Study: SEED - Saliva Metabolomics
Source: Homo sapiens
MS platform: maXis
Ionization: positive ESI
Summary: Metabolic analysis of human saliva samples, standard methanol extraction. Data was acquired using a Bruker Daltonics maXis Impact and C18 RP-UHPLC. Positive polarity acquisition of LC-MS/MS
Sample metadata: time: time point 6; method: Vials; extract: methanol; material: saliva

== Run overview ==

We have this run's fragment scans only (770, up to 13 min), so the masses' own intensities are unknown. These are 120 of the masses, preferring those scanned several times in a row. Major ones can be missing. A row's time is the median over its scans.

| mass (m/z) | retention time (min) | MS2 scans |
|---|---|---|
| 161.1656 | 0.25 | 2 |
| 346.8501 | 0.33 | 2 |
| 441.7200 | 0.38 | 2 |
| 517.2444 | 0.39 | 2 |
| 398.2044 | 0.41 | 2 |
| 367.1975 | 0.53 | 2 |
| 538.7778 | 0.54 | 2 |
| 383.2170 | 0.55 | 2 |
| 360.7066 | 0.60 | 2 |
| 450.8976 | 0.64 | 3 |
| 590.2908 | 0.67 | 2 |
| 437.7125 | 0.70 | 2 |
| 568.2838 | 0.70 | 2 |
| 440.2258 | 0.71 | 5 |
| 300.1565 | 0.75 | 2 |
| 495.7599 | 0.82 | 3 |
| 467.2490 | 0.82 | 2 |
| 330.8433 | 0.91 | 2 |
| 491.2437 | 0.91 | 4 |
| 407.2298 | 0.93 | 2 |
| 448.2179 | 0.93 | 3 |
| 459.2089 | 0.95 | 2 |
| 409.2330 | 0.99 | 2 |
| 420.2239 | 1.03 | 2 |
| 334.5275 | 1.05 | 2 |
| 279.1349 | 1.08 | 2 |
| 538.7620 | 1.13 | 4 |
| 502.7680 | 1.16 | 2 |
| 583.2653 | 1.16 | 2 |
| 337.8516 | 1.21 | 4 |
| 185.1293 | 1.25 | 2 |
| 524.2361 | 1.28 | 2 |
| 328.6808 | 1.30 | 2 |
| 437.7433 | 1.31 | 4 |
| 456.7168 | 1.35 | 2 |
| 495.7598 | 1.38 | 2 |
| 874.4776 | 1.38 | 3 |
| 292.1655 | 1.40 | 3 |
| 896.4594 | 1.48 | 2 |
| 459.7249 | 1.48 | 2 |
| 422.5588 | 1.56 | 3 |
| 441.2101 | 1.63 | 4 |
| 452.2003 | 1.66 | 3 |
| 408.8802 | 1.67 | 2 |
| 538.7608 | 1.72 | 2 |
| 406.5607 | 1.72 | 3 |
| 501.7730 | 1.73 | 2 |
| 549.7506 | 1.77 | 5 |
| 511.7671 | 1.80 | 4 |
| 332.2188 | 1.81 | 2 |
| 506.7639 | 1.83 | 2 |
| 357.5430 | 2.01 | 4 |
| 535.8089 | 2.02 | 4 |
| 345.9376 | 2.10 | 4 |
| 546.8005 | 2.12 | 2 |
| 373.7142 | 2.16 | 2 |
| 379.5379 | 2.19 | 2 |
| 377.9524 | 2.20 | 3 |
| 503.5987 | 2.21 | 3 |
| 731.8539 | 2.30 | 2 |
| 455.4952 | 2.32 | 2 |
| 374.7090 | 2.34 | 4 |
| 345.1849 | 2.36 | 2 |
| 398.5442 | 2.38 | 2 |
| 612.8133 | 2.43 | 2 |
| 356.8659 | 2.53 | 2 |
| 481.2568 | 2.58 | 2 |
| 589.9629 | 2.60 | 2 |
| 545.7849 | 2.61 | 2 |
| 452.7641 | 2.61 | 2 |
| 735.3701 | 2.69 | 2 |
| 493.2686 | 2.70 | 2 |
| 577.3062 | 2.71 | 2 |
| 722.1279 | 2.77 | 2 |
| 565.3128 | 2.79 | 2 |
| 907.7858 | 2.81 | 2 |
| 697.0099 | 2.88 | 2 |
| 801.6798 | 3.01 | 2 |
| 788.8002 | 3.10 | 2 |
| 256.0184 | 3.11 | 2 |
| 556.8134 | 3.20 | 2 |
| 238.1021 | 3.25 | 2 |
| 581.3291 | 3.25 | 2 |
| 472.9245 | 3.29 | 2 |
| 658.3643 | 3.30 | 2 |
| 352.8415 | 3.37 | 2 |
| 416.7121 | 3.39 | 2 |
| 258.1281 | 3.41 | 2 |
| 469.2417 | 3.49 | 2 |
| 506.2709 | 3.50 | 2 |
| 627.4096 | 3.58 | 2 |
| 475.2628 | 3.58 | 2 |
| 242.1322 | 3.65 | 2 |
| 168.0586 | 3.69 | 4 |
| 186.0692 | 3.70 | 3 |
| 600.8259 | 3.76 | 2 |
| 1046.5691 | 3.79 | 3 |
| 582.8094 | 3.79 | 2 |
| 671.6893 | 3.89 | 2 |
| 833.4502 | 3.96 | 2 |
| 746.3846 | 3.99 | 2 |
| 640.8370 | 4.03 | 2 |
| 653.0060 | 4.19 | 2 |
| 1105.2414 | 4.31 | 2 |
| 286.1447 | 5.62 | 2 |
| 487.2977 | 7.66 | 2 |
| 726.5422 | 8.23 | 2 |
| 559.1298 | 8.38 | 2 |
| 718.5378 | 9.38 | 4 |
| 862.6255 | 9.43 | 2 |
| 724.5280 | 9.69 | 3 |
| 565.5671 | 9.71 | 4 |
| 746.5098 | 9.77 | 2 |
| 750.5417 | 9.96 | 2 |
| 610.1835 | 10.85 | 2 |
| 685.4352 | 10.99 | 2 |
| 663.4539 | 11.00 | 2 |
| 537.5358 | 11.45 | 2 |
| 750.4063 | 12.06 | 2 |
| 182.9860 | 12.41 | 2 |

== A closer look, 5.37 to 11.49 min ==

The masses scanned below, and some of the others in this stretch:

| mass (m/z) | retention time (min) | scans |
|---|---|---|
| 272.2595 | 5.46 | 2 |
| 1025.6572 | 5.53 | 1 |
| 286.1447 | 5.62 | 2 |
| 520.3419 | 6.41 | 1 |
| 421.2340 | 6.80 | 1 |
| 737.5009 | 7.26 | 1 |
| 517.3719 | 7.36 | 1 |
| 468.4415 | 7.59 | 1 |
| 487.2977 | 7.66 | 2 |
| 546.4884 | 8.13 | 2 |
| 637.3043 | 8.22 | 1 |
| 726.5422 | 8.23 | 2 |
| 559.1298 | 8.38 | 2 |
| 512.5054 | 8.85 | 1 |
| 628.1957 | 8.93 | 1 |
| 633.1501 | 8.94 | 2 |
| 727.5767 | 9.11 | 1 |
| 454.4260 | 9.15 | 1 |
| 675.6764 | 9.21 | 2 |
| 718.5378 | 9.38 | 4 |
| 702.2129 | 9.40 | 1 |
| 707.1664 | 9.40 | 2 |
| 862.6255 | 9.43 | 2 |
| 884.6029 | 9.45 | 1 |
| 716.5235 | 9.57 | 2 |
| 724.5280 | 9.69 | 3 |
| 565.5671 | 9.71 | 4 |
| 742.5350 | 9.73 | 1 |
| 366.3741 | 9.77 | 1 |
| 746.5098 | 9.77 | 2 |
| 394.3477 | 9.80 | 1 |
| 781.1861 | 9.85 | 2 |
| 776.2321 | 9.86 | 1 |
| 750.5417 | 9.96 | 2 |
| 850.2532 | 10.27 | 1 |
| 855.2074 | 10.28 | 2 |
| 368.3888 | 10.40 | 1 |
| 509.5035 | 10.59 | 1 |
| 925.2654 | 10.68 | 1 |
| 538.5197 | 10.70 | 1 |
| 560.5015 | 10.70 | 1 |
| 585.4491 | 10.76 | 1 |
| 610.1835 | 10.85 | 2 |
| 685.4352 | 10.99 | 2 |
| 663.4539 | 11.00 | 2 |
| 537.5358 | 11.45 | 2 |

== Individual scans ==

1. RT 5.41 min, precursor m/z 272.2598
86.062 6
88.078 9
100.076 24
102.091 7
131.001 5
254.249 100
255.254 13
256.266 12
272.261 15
Likely formula C16H33NO2 ([M+H]+, ion C16H34NO2+).
Peaks:
  272.261: precursor
  254.249: C16H32NO+ loss of H2O
  102.091: C5H12NO+ loss of C11H22O
  100.076: C5H10NO+ loss of C11H24O
Ranked candidates for C16H33NO2 [M+H]+:
  CCCCCCCCCCCCN1CCOC(O)C1 (in silico), p=11%
  not listed, p=89%

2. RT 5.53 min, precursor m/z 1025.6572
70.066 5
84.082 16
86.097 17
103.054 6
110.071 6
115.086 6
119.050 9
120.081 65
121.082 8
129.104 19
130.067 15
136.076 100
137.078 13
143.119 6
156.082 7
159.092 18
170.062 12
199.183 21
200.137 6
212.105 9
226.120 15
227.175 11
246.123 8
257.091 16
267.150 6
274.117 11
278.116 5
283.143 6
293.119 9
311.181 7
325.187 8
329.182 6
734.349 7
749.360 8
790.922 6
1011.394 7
By mass alone: 159.092 C10H11N2+, 156.082 C11H10N+, 143.119 C7H15N2O+, 129.104 C6H13N2O+, 120.081 C8H10N+, 115.086 C5H11N2O+, 103.054 C8H7+, 86.097 C5H12N+, 84.082 C5H10N+, 70.066 C4H8N+.

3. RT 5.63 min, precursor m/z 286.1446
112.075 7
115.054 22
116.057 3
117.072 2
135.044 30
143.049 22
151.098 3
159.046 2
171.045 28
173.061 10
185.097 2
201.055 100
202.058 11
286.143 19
Putatively Piperine (C17H19NO3, [M+H]+): O=C(C=CC=Cc1ccc2c(c1)OCO2)N1CCCCC1. Belongs to Alkaloids and derivatives.
Peaks:
  286.143: precursor
  201.055: C12H9O3+ from *C(=O)C=CC=Cc1ccc2c(c1)OCO2
  173.061: C11H9O2+ from *C=CC=Cc1ccc2c(c1)OCO2
  171.045: C11H7O2+ loss of C6H13NO
  143.049: C10H7O+ loss of C7H13NO2
  135.044: C8H7O2+ loss of C9H13NO
  115.054: C9H7+ loss of C8H13NO3

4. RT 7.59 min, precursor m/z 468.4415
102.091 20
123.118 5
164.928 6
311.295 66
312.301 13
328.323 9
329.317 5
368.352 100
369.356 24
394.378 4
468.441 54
Tentatively CCCCCCCCCCCCCCCCCC(=O)OCCN1C(C)(C)CC(O)CC1(C)C or a related isomer (C29H57NO3, [M+H]+). Likely class: Fatty Acyls.
Peaks:
  468.441: precursor
  368.352: C23H46NO2+ loss of C6H12O
  328.323: C20H42NO2+ loss of C9H16O
  311.295: C20H39O2+ loss of C9H19NO
  123.118: C9H15+
  102.091: C5H12NO+

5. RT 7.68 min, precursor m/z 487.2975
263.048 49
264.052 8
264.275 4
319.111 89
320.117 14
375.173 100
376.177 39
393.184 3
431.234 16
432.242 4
Tentatively CC(C)(C)c1cc2c(c(C(C)(C)C)c1)OP(=O)(O)Oc1c(cc(C(C)(C)C)cc1C(C)(C)C)C2 (C29H43O4P, [M+H]+). Likely class: Organic phosphoric acids and derivatives.
Peaks:
  431.234: C25H36O4P+ loss of C4H8
  375.173: C21H28O4P+ loss of C8H16
  319.111: C17H20O4P+ loss of C12H24
  263.048: C13H12O4P+
Ranked candidates for C29H43O4P [M+H]+:
  CC(C)(C)c1cc2c(c(C(C)(C)C)c1)OP(=O)(O)Oc1c(cc(C(C)(C)C)cc1C(C)(C)C)C2, p=53%
  CC(C)(C)c1ccc2c(C(C)(C)C)c1Cc1c(C(C)(C)C)ccc(c1C(C)(C)C)OP(=O)(O)O2, p=4%
  COP1(=O)Oc2c(cc(C(C)(C)C)cc2C(C)(C)C)-c2cc(C(C)(C)C)cc(C(C)(C)C)c2O1, p=4%
  CC(C)(C)c1cc2c(c(C(C)(C)C)c1)Cc1c(cc(C(C)(C)C)cc1C(C)(C)C)OP(=O)(O)O2, p=4%
  not listed, p=35%

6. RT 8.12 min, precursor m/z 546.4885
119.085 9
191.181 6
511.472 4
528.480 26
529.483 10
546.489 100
The ion is C35H64NO3+.
Peaks:
  546.489: precursor
  528.480: C35H62NO2+ loss of H2O
  119.085: C9H11+

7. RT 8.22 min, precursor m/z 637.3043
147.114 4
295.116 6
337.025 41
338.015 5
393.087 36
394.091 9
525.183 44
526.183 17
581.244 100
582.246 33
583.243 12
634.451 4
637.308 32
Ion formula probably C33H51O8P2+.
Peaks:
  637.308: precursor
  581.244: C29H43O8P2+ loss of C4H8
  525.183: C25H35O8P2+ loss of C8H16
  393.087: C15H23O8P2+
  337.025: C11H15O8P2+
Ranked candidates for C33H50O8P2 [M+H]+:
  CC(C)(C)c1ccc(OP2(=O)OCC3(CO2)COP(=O)(Oc2ccc(C(C)(C)C)cc2C(C)(C)C)OC3)c(C(C)(C)C)c1, p=47%
  not listed, p=53%

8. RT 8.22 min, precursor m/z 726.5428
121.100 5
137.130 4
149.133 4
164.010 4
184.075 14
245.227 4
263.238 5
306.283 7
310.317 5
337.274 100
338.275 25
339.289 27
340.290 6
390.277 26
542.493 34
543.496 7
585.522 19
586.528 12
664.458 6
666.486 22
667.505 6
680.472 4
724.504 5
The ion is C41H77NO7P+. Likely class: Glycerophospholipids.
Peaks:
  667.505: C39H72O6P+ loss of C2H5NO
  666.486: C38H69NO6P+ loss of C3H8O
  585.522: C39H69O3+ loss of C2H8NO4P
  390.277: C20H41NO4P+
  339.289: C21H39O3+
  337.274: C21H37O3+
  263.238: C18H31O+
  245.227: C18H29+
  184.075: C12H10NO+
  164.010: C4H7NO4P+

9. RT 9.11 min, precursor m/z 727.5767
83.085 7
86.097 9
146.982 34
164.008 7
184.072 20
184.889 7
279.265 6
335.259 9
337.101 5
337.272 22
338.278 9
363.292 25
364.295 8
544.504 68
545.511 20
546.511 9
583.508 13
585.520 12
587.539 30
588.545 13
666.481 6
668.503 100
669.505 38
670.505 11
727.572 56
Likely formula C39H81N2O6P ([M+Na]+, ion C39H81N2NaO6P+). This scan alone may not settle the call.
Peaks:
  727.572: precursor
  668.503: C36H72NNaO6P+ loss of C3H9N
  146.982: C2H5NaO4P+
  86.097: C5H12N+
  83.085: C6H11+

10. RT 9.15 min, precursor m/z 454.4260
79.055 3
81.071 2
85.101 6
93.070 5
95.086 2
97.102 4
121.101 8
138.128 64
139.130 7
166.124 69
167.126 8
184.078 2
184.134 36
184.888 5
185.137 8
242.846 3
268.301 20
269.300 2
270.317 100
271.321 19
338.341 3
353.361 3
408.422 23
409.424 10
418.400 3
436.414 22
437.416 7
Tentatively 10-(octadecylamino)-10-oxodecanoic acid, CCCCCCCCCCCCCCCCCCNC(=O)CCCCCCCCC(=O)O or a related isomer (C28H55NO3, [M+H]+). Likely class: Fatty Acyls.
Peaks:
  436.414: C28H54NO2+ loss of H2O
  408.422: C27H54NO+ loss of CH2O2
  270.317: C18H40N+ loss of C10H16O3
  268.301: C18H38N+ loss of C10H18O3
  184.134: C10H18NO2+
  166.124: C10H16NO+
  138.128: C9H16N+
  121.101: C9H13+
  93.070: C7H9+
  85.101: C6H13+

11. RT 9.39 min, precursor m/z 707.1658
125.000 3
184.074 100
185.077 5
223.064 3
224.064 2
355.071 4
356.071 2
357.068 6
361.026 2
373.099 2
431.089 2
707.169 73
Likely siloxane background ion. This scan alone may not settle the call.

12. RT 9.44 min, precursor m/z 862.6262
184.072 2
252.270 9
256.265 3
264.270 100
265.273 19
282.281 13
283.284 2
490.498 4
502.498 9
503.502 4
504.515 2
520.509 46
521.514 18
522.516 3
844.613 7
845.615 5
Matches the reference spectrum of Hex2Cer 18:1;O2/16:0: C46H87NO13, ion [M+H]+. Double-bond positions are not determined. Class: dihexosylceramide.
Peaks:
  844.613: C46H86NO12+ loss of H2O
  520.509: C34H66NO2+
  504.515: C34H66NO+
  502.498: C34H64NO+
  490.498: C33H64NO+
  282.281: C18H36NO+
  264.270: C18H34N+
  256.265: C16H34NO+
  252.270: C17H34N+

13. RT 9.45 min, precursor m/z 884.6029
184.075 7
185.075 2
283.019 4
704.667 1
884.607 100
Comes out with scan 12, and the two masses fit one molecule, C46H87NO13, as [M+H]+ there and [M+Na]+ here. Without that clue: Likely formula C48H86NO11P ([M+H]+, ion C48H87NO11P+).

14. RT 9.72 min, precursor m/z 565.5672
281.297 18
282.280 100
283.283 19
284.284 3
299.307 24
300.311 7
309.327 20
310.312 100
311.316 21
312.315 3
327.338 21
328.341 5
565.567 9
[M+H]+ of C36H72N2O2; probably N-[2-(hexadecanoylamino)ethyl]octadecanamide, CCCCCCCCCCCCCCCCCC(=O)NCCNC(=O)CCCCCCCCCCCCCCC or a near isomer. Likely class: Fatty Acyls.
Peaks:
  565.567: precursor
  327.338: C20H43N2O+
  310.312: C20H40NO+
  309.327: C20H41N2+
  299.307: C18H39N2O+
  282.280: C18H36NO+
  281.297: C18H37N2+

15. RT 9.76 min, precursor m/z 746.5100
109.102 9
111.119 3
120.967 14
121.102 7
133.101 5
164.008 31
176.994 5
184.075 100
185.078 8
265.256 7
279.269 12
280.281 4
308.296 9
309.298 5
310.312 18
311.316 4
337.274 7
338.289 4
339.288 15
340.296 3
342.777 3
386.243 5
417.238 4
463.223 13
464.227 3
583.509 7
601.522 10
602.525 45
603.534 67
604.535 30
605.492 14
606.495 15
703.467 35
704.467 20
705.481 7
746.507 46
Ion formula probably C41H74NNaO7P+. Likely class: Glycerophospholipids.
Peaks:
  746.507: precursor
  705.481: C39H71NaO7P+ loss of C2H3N
  704.467: C38H68NNaO7P+ loss of C3H6
  703.467: C39H69NaO7P+ loss of C2H5N
  605.492: C39H66NaO3+ loss of C2H8NO4P
  463.223: C23H37NaO6P+
  386.243: C18H38NNaO4P+
  339.288: C19H40NaO3+
  310.312: C20H40NO+
  308.296: C20H38NO+
  176.994: C3H7NaO5P+
  164.008: C2H8NNaO4P+
  133.101: C10H13+
  121.102: C9H13+
  109.102: C8H13+

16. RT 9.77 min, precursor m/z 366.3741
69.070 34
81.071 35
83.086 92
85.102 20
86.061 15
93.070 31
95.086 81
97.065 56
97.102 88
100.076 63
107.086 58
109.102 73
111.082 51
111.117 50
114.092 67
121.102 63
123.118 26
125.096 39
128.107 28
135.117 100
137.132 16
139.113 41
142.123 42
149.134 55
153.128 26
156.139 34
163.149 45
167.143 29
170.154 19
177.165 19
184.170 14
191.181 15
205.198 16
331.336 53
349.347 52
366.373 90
Tentatively the lipid FA 24:1 amide (C24H47NO, [M+H]+).
Peaks:
  366.373: precursor
  349.347: C24H45O+ loss of NH3
  331.336: C24H43+ loss of H2O + NH3
  191.181: C14H23+
  184.170: C11H22NO+ loss of C13H26
  177.165: C13H21+
  170.154: C10H20NO+ loss of C14H28
  167.143: C11H19O+ loss of C13H29N
  163.149: C12H19+
  156.139: C9H18NO+
  153.128: C10H17O+
  149.134: C11H17+
  142.123: C8H16NO+
  139.113: C9H15O+
  135.117: C10H15+
  128.107: C7H14NO+
  125.096: C8H13O+
  123.118: C9H15+
  121.102: C9H13+
  114.092: C6H12NO+
  111.117: C8H15+
  109.102: C8H13+
  107.086: C8H11+
  100.076: C5H10NO+
  97.102: C7H13+
  97.065: C6H9O+
  95.086: C7H11+
  93.070: C7H9+
  86.061: C4H8NO+
  85.102: C6H13+
  83.086: C6H11+
  81.071: C6H9+
  69.070: C5H9+

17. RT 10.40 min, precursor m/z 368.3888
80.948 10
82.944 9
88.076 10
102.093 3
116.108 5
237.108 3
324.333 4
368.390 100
Ion formula probably C24H50NO+. This scan alone may not settle the call.

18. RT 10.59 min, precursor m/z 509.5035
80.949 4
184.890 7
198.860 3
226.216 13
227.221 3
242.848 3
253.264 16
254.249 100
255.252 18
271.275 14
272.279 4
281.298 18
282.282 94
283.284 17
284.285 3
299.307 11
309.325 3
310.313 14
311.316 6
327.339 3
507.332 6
Tentatively N-[2-(tetradecanoylamino)ethyl]hexadecanamide, CCCCCCCCCCCCCCCC(=O)NCCNC(=O)CCCCCCCCCCCCC or a related isomer (C32H64N2O2, [M+H]+). Likely class: Fatty Acyls.
Peaks:
  310.313: C20H40NO+ loss of C12H25NO
  299.307: C18H39N2O+
  282.282: C18H36NO+
  271.275: C16H35N2O+
  254.249: C16H32NO+
  253.264: C16H33N2+
  226.216: C14H28NO+

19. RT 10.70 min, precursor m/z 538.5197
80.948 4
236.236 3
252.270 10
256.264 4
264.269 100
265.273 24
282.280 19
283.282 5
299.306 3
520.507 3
Lipid: Cer 18:1;O2/16:0 (C34H67NO3, [M+H]+). Double-bond positions are not determined.
Peaks:
  282.280: C18H36NO+
  264.269: C18H34N+
  256.264: C16H34NO+
  252.270: C17H34N+

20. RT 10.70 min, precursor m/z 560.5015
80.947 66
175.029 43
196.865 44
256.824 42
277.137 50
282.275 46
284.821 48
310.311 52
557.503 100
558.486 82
Comes out with scan 19, and the two masses fit one molecule, C34H67NO3, as [M+H]+ there and [M+Na]+ here. Without that clue: Ion formula probably C36H66NO3+. This scan alone may not settle the call.

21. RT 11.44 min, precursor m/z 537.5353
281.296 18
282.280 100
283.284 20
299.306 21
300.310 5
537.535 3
Tentatively N-[2-(hexadecanoylamino)ethyl]hexadecanamide, CCCCCCCCCCCCCCCC(=O)NCCNC(=O)CCCCCCCCCCCCCCC or a related isomer (C34H68N2O2, [M+H]+). Likely class: Fatty Acyls.
Peaks:
  537.535: precursor
  299.306: C18H39N2O+
  282.280: C18H36NO+
  281.296: C18H37N2+

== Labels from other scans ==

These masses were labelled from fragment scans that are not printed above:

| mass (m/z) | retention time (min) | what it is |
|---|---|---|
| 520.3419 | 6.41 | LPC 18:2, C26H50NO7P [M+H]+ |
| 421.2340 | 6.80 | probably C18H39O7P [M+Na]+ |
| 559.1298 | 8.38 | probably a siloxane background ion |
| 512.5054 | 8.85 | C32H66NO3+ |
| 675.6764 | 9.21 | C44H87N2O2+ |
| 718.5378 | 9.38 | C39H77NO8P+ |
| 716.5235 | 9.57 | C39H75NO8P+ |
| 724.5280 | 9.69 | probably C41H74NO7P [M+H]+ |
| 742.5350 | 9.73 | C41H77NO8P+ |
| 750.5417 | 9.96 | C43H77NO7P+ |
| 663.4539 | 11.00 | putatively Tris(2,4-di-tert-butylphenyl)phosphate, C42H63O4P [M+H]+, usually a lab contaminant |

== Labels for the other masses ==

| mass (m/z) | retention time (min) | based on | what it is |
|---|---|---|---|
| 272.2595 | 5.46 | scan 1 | probably C16H33NO2 [M+H]+ |
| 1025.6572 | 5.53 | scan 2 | unassigned |
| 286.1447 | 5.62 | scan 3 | putatively Piperine, C17H19NO3 [M+H]+ |
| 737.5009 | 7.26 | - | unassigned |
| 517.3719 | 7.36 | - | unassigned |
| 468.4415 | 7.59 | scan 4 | tentatively CCCCCCCCCCCCCCCCCC(=O)OCCN1C(C)(C)CC(O)CC1(C)C or an isomer, C29H57NO3 [M+H]+, usually a lab contaminant |
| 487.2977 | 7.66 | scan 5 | tentatively CC(C)(C)c1cc2c(c(C(C)(C)C)c1)OP(=O)(O)Oc1c(cc(C(C)(C)C)cc1C(C)(C)C)C2, C29H43O4P [M+H]+, usually a lab contaminant |
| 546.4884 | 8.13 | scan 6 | C35H64NO3+ |
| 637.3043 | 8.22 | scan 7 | tentatively C33H51O8P2+ |
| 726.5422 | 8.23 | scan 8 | C41H77NO7P+ |
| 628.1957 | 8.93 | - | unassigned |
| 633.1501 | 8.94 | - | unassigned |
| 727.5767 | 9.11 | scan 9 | probably C39H81N2O6P [M+Na]+ |
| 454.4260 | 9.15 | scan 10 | tentatively 10-(octadecylamino)-10-oxodecanoic acid or an isomer, C28H55NO3 [M+H]+, usually a lab contaminant |
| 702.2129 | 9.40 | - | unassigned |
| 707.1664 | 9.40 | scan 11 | probably a siloxane background ion |
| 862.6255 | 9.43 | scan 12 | putatively Hex2Cer 18:1;O2/16:0, C46H87NO13 [M+H]+ |
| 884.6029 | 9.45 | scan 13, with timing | probably C48H86NO11P [M+H]+, though it may just be [M+Na]+ of the molecule that gives 862.6255 (putatively Hex2Cer 18:1;O2/16:0) |
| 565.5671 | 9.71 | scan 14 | likely N-[2-(hexadecanoylamino)ethyl]octadecanamide or an isomer, C36H72N2O2 [M+H]+, usually a lab contaminant |
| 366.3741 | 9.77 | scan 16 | tentatively FA 24:1 amide, C24H47NO [M+H]+, usually a lab contaminant |
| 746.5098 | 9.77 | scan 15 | tentatively C41H74NNaO7P+ |
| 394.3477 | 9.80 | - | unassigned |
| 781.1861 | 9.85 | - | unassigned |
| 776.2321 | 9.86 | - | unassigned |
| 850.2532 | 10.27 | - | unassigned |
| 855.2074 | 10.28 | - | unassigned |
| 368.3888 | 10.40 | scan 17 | tentatively C24H50NO+ |
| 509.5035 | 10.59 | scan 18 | tentatively N-[2-(tetradecanoylamino)ethyl]hexadecanamide or an isomer, C32H64N2O2 [M+H]+, usually a lab contaminant |
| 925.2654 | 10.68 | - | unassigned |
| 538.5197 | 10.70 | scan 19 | Cer 18:1;O2/16:0, C34H67NO3 [M+H]+ |
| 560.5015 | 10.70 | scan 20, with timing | tentatively C36H66NO3+, though it may just be [M+Na]+ of the molecule that gives 538.5197 (Cer 18:1;O2/16:0) |
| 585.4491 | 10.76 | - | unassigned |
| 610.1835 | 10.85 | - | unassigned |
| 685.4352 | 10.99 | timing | probably [M+Na]+ of the molecule that gives 663.4539 (putatively Tris(2,4-di-tert-butylphenyl)phosphate), usually a lab contaminant |
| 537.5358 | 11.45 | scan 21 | tentatively N-[2-(hexadecanoylamino)ethyl]hexadecanamide or an isomer, C34H68N2O2 [M+H]+, usually a lab contaminant |

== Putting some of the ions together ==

- At 11.00 min, 2 masses probably come from one molecule, putatively Tris(2,4-di-tert-butylphenyl)phosphate (C42H63O4P), usually a lab contaminant: 663.4539 [M+H]+ and 685.4352 [M+Na]+.